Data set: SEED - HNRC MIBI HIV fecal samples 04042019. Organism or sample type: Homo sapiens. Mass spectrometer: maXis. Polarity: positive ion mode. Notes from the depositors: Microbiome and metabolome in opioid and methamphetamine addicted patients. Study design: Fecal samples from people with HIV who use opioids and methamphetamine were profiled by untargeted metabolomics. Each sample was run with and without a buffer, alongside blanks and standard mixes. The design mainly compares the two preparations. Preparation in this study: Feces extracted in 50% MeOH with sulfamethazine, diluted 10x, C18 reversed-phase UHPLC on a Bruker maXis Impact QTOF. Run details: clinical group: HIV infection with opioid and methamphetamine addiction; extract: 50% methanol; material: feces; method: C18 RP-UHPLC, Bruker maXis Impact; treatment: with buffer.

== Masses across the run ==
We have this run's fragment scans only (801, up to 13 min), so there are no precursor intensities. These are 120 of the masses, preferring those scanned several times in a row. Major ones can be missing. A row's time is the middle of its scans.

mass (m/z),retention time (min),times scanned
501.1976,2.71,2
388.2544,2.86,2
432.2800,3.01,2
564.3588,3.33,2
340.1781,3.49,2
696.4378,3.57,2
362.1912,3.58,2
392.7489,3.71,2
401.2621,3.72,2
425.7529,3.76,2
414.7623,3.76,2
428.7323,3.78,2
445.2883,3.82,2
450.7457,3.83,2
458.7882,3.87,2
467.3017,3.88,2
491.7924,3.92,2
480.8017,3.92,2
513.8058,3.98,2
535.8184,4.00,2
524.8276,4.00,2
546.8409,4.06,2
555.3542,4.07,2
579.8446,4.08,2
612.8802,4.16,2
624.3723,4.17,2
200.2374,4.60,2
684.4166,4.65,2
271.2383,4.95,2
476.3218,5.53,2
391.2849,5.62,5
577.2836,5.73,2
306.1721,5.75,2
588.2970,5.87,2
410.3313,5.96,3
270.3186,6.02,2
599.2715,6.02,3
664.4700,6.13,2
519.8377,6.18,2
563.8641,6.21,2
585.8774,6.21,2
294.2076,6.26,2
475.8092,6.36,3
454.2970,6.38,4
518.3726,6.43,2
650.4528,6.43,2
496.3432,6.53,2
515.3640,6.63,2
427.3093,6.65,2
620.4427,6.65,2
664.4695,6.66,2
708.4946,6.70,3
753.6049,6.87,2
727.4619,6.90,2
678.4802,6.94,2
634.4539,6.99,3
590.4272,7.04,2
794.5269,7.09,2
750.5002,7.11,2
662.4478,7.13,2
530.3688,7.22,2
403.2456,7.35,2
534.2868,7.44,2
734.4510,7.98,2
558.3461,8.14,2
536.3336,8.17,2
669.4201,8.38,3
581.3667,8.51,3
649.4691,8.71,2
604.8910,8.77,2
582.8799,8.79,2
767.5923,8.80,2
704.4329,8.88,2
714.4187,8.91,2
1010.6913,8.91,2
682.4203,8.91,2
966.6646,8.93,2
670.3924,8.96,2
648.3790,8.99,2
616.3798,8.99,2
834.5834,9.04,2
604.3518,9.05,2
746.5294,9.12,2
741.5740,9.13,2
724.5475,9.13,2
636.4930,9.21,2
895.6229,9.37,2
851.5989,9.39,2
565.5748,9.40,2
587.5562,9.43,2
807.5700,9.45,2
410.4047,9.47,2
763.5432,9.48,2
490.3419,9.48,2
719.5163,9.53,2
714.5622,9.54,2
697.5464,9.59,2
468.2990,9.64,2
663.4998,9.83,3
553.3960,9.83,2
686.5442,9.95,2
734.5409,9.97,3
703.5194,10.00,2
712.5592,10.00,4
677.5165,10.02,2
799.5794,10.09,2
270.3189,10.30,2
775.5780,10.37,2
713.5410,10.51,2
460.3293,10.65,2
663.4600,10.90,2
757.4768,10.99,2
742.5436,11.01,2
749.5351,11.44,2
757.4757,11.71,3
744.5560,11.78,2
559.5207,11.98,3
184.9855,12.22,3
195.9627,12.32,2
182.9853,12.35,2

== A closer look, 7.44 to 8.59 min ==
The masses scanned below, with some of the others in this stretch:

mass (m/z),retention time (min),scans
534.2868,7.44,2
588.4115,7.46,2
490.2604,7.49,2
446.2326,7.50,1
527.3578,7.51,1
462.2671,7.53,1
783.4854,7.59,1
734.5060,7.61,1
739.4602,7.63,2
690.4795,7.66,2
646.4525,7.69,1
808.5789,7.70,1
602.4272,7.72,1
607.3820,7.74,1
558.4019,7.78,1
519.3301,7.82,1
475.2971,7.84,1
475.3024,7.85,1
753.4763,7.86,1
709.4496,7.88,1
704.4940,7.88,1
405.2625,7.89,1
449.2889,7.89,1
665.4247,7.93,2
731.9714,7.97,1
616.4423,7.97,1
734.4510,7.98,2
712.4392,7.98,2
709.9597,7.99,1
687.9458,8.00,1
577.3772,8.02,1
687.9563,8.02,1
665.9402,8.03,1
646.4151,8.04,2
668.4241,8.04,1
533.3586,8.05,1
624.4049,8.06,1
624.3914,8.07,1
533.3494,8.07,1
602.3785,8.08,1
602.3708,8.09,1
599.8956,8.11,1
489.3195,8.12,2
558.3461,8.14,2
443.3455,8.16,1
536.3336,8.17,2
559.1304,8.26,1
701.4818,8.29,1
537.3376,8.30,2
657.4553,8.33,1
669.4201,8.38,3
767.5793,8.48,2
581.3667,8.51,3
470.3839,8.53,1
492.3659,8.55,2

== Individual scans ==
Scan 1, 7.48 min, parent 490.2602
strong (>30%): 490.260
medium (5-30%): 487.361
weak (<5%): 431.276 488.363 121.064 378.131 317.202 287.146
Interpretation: Ion formula probably C25H41NNaO5S+. This ion alone may not settle the call.

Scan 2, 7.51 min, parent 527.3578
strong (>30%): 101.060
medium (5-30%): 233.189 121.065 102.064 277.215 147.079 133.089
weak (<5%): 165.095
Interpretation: Ion formula probably C29H51O8+. (p = 0.72).
Assigned peaks: 101.060 = C5H9O2+; 121.065 = C8H9O+

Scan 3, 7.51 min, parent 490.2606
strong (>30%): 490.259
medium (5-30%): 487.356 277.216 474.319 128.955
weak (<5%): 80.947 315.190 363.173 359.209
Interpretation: Ion formula probably C25H41NNaO5S+. This ion alone may not settle the call.

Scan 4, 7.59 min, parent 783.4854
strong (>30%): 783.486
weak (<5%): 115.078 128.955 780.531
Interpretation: Composition C40H72NaO13+; not identified further. This ion alone may not settle the call.

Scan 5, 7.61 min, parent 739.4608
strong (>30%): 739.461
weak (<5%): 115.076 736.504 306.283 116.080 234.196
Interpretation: [M+Na]+ of C38H68O12; best candidate, uncertain: CCCCCCCCc1ccc(OCCOCCOCCOCCOCCOCCOCCOCCOCCOCCOC(=O)CCC)cc1. This ion alone may not settle the call. (p = 0.55).
Assigned peaks: 115.076 = C6H11O2+; 739.461 = precursor

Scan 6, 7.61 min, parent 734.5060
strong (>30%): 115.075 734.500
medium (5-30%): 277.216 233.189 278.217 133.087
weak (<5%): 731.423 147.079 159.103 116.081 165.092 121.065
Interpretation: Appears at about the same time as scan 5, and the two masses fit one molecule, C38H68O12, as [M+Na]+ there and [M+NH4]+ here. [M+NH4]+ of C38H68O12; best candidate, uncertain: CCCCCCCCc1ccc(OCCOCCOCCOCCOCCOCCOCCOCCOCCOCCOC(=O)CCC)cc1. (p = 0.61). Class: Phenol ethers.
Assigned peaks: 115.075 = C6H11O2+; 277.216 = C18H29O2+; 734.500 = precursor
Candidates, with the chance of each: CCCCCCCCc1ccc(OCCOCCOCCOCCOCCOCCOCCOCCOCCOCCOC(=O)CCC)cc1 as [M+NH4]+ (0.61); C=COCCOCCOCCOCCOCCOCCOCCOCCOCCOCCOCCOc1ccc(CCCCCCCC)cc1 as [M+NH4]+ (0.05); CCCCCCCCc1ccc(OCCOCCOCCOCCOCCOCCOCCOCCOCCOCCOCCOCCN)cc1 as [M+H]+ (0.04); CCCC(=O)OCCOCCOCCOCCOCCOCCOCCOCCOCCOCCOc1ccc(C(C)(C)CC(C)(C)C)cc1 as [M+NH4]+ (in silico) (0.03); other (0.27)

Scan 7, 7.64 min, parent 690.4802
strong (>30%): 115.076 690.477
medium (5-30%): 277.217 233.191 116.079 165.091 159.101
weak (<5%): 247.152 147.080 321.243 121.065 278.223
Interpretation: [M+NH4]+ of C36H64O11; best candidate, uncertain: CCCCCCCCc1ccc(OCCOCCOCCOCCOCCOCCOCCOCCOCCOC(=O)CCC)cc1. (p = 0.61).
Assigned peaks: 115.076 = C6H11O2+; 147.080 = C10H11O+; 159.101 = C8H15O3+; 165.091 = C10H13O2+; 233.191 = C16H25O+; 277.217 = C18H29O2+; 690.477 = precursor
Candidates, with the chance of each: CCCCCCCCc1ccc(OCCOCCOCCOCCOCCOCCOCCOCCOCCOC(=O)CCC)cc1 as [M+NH4]+ (0.61); C=COCCOCCOCCOCCOCCOCCOCCOCCOCCOCCOc1ccc(CCCCCCCC)cc1 as [M+NH4]+ (0.06); CCCCCCCCc1ccc(OCCOCCOCCOCCOCCOCCOCCOCCOCCOCCOCCN)cc1 as [M+H]+ (0.05); other (0.28)

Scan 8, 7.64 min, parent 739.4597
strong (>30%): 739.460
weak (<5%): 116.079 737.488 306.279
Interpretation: Composition C38H68NaO12+; not identified further. This ion alone may not settle the call.

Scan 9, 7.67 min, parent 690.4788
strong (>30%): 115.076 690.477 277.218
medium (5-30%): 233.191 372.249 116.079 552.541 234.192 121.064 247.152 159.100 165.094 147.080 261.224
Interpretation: Ion formula probably C36H68NO11+. This ion alone may not settle the call. (p = 0.58).
Assigned peaks: 115.076 = C6H11O2+; 147.080 = C10H11O+; 233.191 = C16H25O+; 690.477 = precursor

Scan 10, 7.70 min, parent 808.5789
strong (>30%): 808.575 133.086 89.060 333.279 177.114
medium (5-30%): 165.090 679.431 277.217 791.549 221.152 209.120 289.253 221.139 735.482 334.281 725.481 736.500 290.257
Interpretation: C42H82NO13+; most likely C42H78O13 as [M+NH4]+. No structure assigned. (p = 0.93). Class: Benzene and substituted derivatives.
Assigned peaks: 89.060 = C4H9O2+; 209.120 = C15H15N+•; 221.139 = C10H21O5+; 277.217 = C18H29O2+; 289.253 = C20H33O+; 333.279 = C22H37O2+; 808.575 = precursor

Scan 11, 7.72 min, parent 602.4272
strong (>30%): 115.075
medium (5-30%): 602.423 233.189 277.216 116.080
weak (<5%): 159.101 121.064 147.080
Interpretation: [M+NH4]+ of C32H56O9; best candidate, uncertain: CCCCCCCCc1ccc(OCCOCCOCCOCCOCCOCCOCCOC(=O)CCC)cc1. (p = 0.61).
Assigned peaks: 115.075 = C6H11O2+; 159.101 = C8H15O3+; 277.216 = C18H29O2+; 602.423 = precursor
Candidates for C32H56O9 [M+NH4]+, with the chance of each: CCCCCCCCc1ccc(OCCOCCOCCOCCOCCOCCOCCOC(=O)CCC)cc1 (0.61); C=COCCOCCOCCOCCOCCOCCOCCOCCOc1ccc(CCCCCCCC)cc1 (0.04); other (0.35)

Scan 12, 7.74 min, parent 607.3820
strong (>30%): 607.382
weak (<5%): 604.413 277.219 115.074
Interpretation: Appears at about the same time as scan 11, and together they fit one molecule, C32H56O9, as [M+NH4]+ there and [M+Na]+ here. So this ion is probably C32H56NaO9+.

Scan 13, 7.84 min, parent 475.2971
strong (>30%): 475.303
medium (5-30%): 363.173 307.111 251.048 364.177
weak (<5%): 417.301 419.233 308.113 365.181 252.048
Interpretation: Candidate ion formulas, none certain: C28H44O4P+ 0.74. The first would be C28H43O4P as [M+H]+. Assuming C28H44O4P+: fragments: 363.173 C20H28O4P+, 307.111 C16H20O4P+, 251.048 C12H12O4P+. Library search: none.

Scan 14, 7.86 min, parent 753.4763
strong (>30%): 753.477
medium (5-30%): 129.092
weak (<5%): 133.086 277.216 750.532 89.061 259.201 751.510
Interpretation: Ion formula probably C39H70NaO12+. This ion alone may not settle the call. (p = 0.67).
Assigned peaks: 89.061 = C4H9O2+; 129.092 = C7H13O2+; 277.216 = C18H29O2+; 753.477 = precursor

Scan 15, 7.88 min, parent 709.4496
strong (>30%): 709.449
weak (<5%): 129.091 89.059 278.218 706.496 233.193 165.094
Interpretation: C37H66NaO11+; most likely C37H66O11 as [M+Na]+. No structure assigned. This ion alone may not settle the call. (p = 0.87).
Assigned peaks: 129.091 = C7H13O2+; 709.449 = precursor

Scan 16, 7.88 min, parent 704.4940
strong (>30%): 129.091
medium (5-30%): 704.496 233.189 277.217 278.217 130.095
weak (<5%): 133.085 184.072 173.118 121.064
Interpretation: Elutes with scan 15, and together they fit one molecule, C37H66O11, as [M+Na]+ there and [M+NH4]+ here. That would make the ion C37H70NO11+.
Assigned peaks: 129.091 = C7H13O2+; 277.217 = C18H29O2+; 704.496 = precursor
Candidates for C37H66O11 [M+NH4]+, with the chance of each: CCCCCCCCc1ccc(OCCOCCOCCOCCOCCOCCOCCOCCOCCOC(=O)CCCC)cc1 (in silico) (0.07); CCCCCCCCc1ccc(OCCOCCOCCOCCOCCOCCOCCOCCOCCOC(=O)C(C)CC)cc1 (in silico) (0.04); other (0.89)

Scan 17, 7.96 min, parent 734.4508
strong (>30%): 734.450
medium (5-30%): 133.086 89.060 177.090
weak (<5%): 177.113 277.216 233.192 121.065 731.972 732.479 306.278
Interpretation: Low-mass fragments fit 121.065 C8H9O+, 89.060 C4H9O2+. No formula scored well. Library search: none.

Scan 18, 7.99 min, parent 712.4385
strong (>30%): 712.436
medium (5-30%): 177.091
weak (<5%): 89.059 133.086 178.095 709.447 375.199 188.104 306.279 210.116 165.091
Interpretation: Low-mass fragments fit 89.059 C4H9O2+. Candidate ion formulas, none certain: C36H62N3O11+ 0.12. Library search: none.

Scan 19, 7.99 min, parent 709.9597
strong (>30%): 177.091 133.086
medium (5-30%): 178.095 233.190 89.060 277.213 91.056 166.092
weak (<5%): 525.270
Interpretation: Low-mass fragments fit 89.060 C4H9O2+. No formula scored well. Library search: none.

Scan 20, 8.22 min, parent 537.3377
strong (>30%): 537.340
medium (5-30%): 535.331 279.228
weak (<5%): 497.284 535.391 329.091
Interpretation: Likely siloxane background ion. This scan alone may not settle the call. (p = 0.93)

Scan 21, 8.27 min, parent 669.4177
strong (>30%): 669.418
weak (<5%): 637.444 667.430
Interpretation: Composition C34H62NaO11+; not identified further. This ion alone may not settle the call.

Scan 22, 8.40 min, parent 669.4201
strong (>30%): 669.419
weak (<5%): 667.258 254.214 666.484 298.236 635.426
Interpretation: Ion formula probably C34H62NaO11+. This ion alone may not settle the call.

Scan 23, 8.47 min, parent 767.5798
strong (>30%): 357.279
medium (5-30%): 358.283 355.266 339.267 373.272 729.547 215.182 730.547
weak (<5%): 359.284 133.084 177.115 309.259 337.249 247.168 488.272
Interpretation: Tentatively CC(CCC(=O)OC(=O)CCC(C)C1CCC2C3C(O)CC4CC(O)CCC4(C)C3CCC12C)C1CCC2C3C(O)CC4CC(O)CCC4(C)C3CCC12C or a related isomer (C48H78O7, [M+H]+). This ion alone may not settle the call. (p = 0.64).
Assigned peaks: 339.267 = C24H35O+; 357.279 = C24H37O2+

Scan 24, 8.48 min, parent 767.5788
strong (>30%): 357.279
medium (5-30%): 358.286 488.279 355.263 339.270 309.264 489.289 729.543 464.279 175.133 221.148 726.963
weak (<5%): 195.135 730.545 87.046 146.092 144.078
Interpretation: Ion formula probably C48H79O7+. This scan alone may not settle the call. (p = 0.62).
Assigned peaks: 175.133 = C9H19O3+; 355.263 = C24H35O2+; 357.279 = C24H37O2+; 358.286 = C24H38O2+•; 488.279 = C28H40O7+•
Candidates for C48H78O7 [M+H]+, with the chance of each: CC(CCC(=O)OC1CCC2(C)C(C1)CC(O)C1C2CCC2(C)C(C(C)CCC(=O)O)CCC12)C1CCC2C3C(O)CC4CC(O)CCC4(C)C3CCC12C (0.06); CC(CCC(=O)OC1CCC2(C)C(CCC3C2CC(O)C2(C)C(C(C)CCC(=O)O)CCC32)C1)C1CCC2C3CCC4CC(O)CCC4(C)C3CC(O)C12C (0.05); other (0.89)

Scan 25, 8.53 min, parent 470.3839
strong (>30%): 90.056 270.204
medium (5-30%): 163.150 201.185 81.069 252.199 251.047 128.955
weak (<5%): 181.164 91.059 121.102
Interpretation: C27H52NO5+; most likely C27H51NO5 as [M+H]+. No structure assigned. (p = 0.73). Class: Carboxylic acids and derivatives. This ion alone may not settle the call.
Assigned peaks: 90.056 = C3H8NO2+; 121.102 = C9H13+; 201.185 = C12H25O2+

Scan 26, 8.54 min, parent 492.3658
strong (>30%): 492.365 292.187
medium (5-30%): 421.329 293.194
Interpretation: Appears at about the same time as scan 25, and together they fit one molecule, C27H51NO5, as [M+H]+ there and [M+Na]+ here. That would make the ion C27H51NNaO5+.

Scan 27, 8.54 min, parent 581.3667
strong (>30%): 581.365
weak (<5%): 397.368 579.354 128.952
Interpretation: Ion formula probably C30H54NaO9+. This ion alone may not settle the call.

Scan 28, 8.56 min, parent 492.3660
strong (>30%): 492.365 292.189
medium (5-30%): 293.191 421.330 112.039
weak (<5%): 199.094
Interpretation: Appears at about the same time as scan 25, and the two masses fit one molecule, C27H51NO5, as [M+H]+ there and [M+Na]+ here. The ion is then C27H51NNaO5+.
Assigned peaks: 112.039 = C5H6NO2+; 199.094 = C8H16NaO4+; 292.189 = C15H27NNaO3+; 421.330 = C24H46NaO4+ (C3H5NO lost); 492.365 = precursor

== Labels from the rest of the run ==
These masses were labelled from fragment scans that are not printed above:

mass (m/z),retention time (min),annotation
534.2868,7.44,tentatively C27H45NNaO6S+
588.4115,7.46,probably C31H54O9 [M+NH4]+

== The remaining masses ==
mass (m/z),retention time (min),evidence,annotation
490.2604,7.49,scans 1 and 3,tentatively C25H41NNaO5S+
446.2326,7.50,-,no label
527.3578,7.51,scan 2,tentatively C29H51O8+
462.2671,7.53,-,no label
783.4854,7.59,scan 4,probably C40H72NaO13+
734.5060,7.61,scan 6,"tentatively CCCCCCCCc1ccc(OCCOCCOCCOCCOCCOCCOCCOCCOCCOCCOC(=O)CCC)cc1, C38H68O12 [M+NH4]+, usually a lab contaminant"
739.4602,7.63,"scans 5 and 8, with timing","probably [M+Na]+ of the molecule that gives 734.5060 (C38H68O12), usually a lab contaminant"
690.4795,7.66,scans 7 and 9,"tentatively CCCCCCCCc1ccc(OCCOCCOCCOCCOCCOCCOCCOCCOCCOC(=O)CCC)cc1, C36H64O11 [M+NH4]+, usually a lab contaminant"
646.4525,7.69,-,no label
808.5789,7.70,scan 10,probably C42H78O13 [M+NH4]+
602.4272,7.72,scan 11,"tentatively CCCCCCCCc1ccc(OCCOCCOCCOCCOCCOCCOCCOC(=O)CCC)cc1, C32H56O9 [M+NH4]+, usually a lab contaminant"
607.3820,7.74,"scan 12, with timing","probably [M+Na]+ of the molecule that gives 602.4272 (C32H56O9), usually a lab contaminant"
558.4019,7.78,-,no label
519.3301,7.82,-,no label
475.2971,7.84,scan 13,no label
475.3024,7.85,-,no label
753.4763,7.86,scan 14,tentatively C39H70NaO12+
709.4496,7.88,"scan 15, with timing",probably [M+Na]+ of the molecule that gives 704.4940 (C37H66O11)
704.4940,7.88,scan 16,probably C37H66O11 [M+NH4]+
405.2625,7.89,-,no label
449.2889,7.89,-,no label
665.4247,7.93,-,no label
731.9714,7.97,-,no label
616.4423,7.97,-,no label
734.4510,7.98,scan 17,no label
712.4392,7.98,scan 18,no label
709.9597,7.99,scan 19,no label
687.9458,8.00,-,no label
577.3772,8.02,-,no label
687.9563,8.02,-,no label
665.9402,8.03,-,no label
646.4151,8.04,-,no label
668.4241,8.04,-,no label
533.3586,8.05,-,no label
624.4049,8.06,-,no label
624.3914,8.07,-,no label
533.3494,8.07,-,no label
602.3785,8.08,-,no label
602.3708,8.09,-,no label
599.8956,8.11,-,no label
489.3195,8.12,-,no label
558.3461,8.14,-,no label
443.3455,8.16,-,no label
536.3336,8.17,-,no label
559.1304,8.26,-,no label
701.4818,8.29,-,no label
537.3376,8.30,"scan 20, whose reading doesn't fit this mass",no label
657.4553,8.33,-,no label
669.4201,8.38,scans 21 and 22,probably C34H62NaO11+
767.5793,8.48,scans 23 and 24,"tentatively CC(CCC(=O)OC(=O)CCC(C)C1CCC2C3C(O)CC4CC(O)CCC4(C)C3CCC12C)C1CCC2C3C(O)CC4CC(O)CCC4(C)C3CCC12C or an isomer, C48H78O7 [M+H]+"
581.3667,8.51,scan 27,tentatively C30H54NaO9+
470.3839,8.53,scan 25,probably C27H51NO5 [M+H]+
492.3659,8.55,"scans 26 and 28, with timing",probably [M+Na]+ of the molecule that gives 470.3839 (C27H51NO5)

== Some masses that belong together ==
- At 7.61 min, 2 masses probably come from one molecule, tentatively CCCCCCCCc1ccc(OCCOCCOCCOCCOCCOCCOCCOCCOCCOCCOC(=O)CCC)cc1 (C38H68O12), usually a lab contaminant: 734.5060 [M+NH4]+ and 739.4602 [M+Na]+.
- At 7.72 min, 2 masses probably come from one molecule, tentatively CCCCCCCCc1ccc(OCCOCCOCCOCCOCCOCCOCCOC(=O)CCC)cc1 (C32H56O9), usually a lab contaminant: 602.4272 [M+NH4]+ and 607.3820 [M+Na]+.
- At 7.88 min, 2 masses probably come from one molecule, C37H66O11: 704.4940 [M+NH4]+ and 709.4496 [M+Na]+.
- At 8.53 min, 2 masses probably come from one molecule, C27H51NO5: 470.3839 [M+H]+ and 492.3659 [M+Na]+.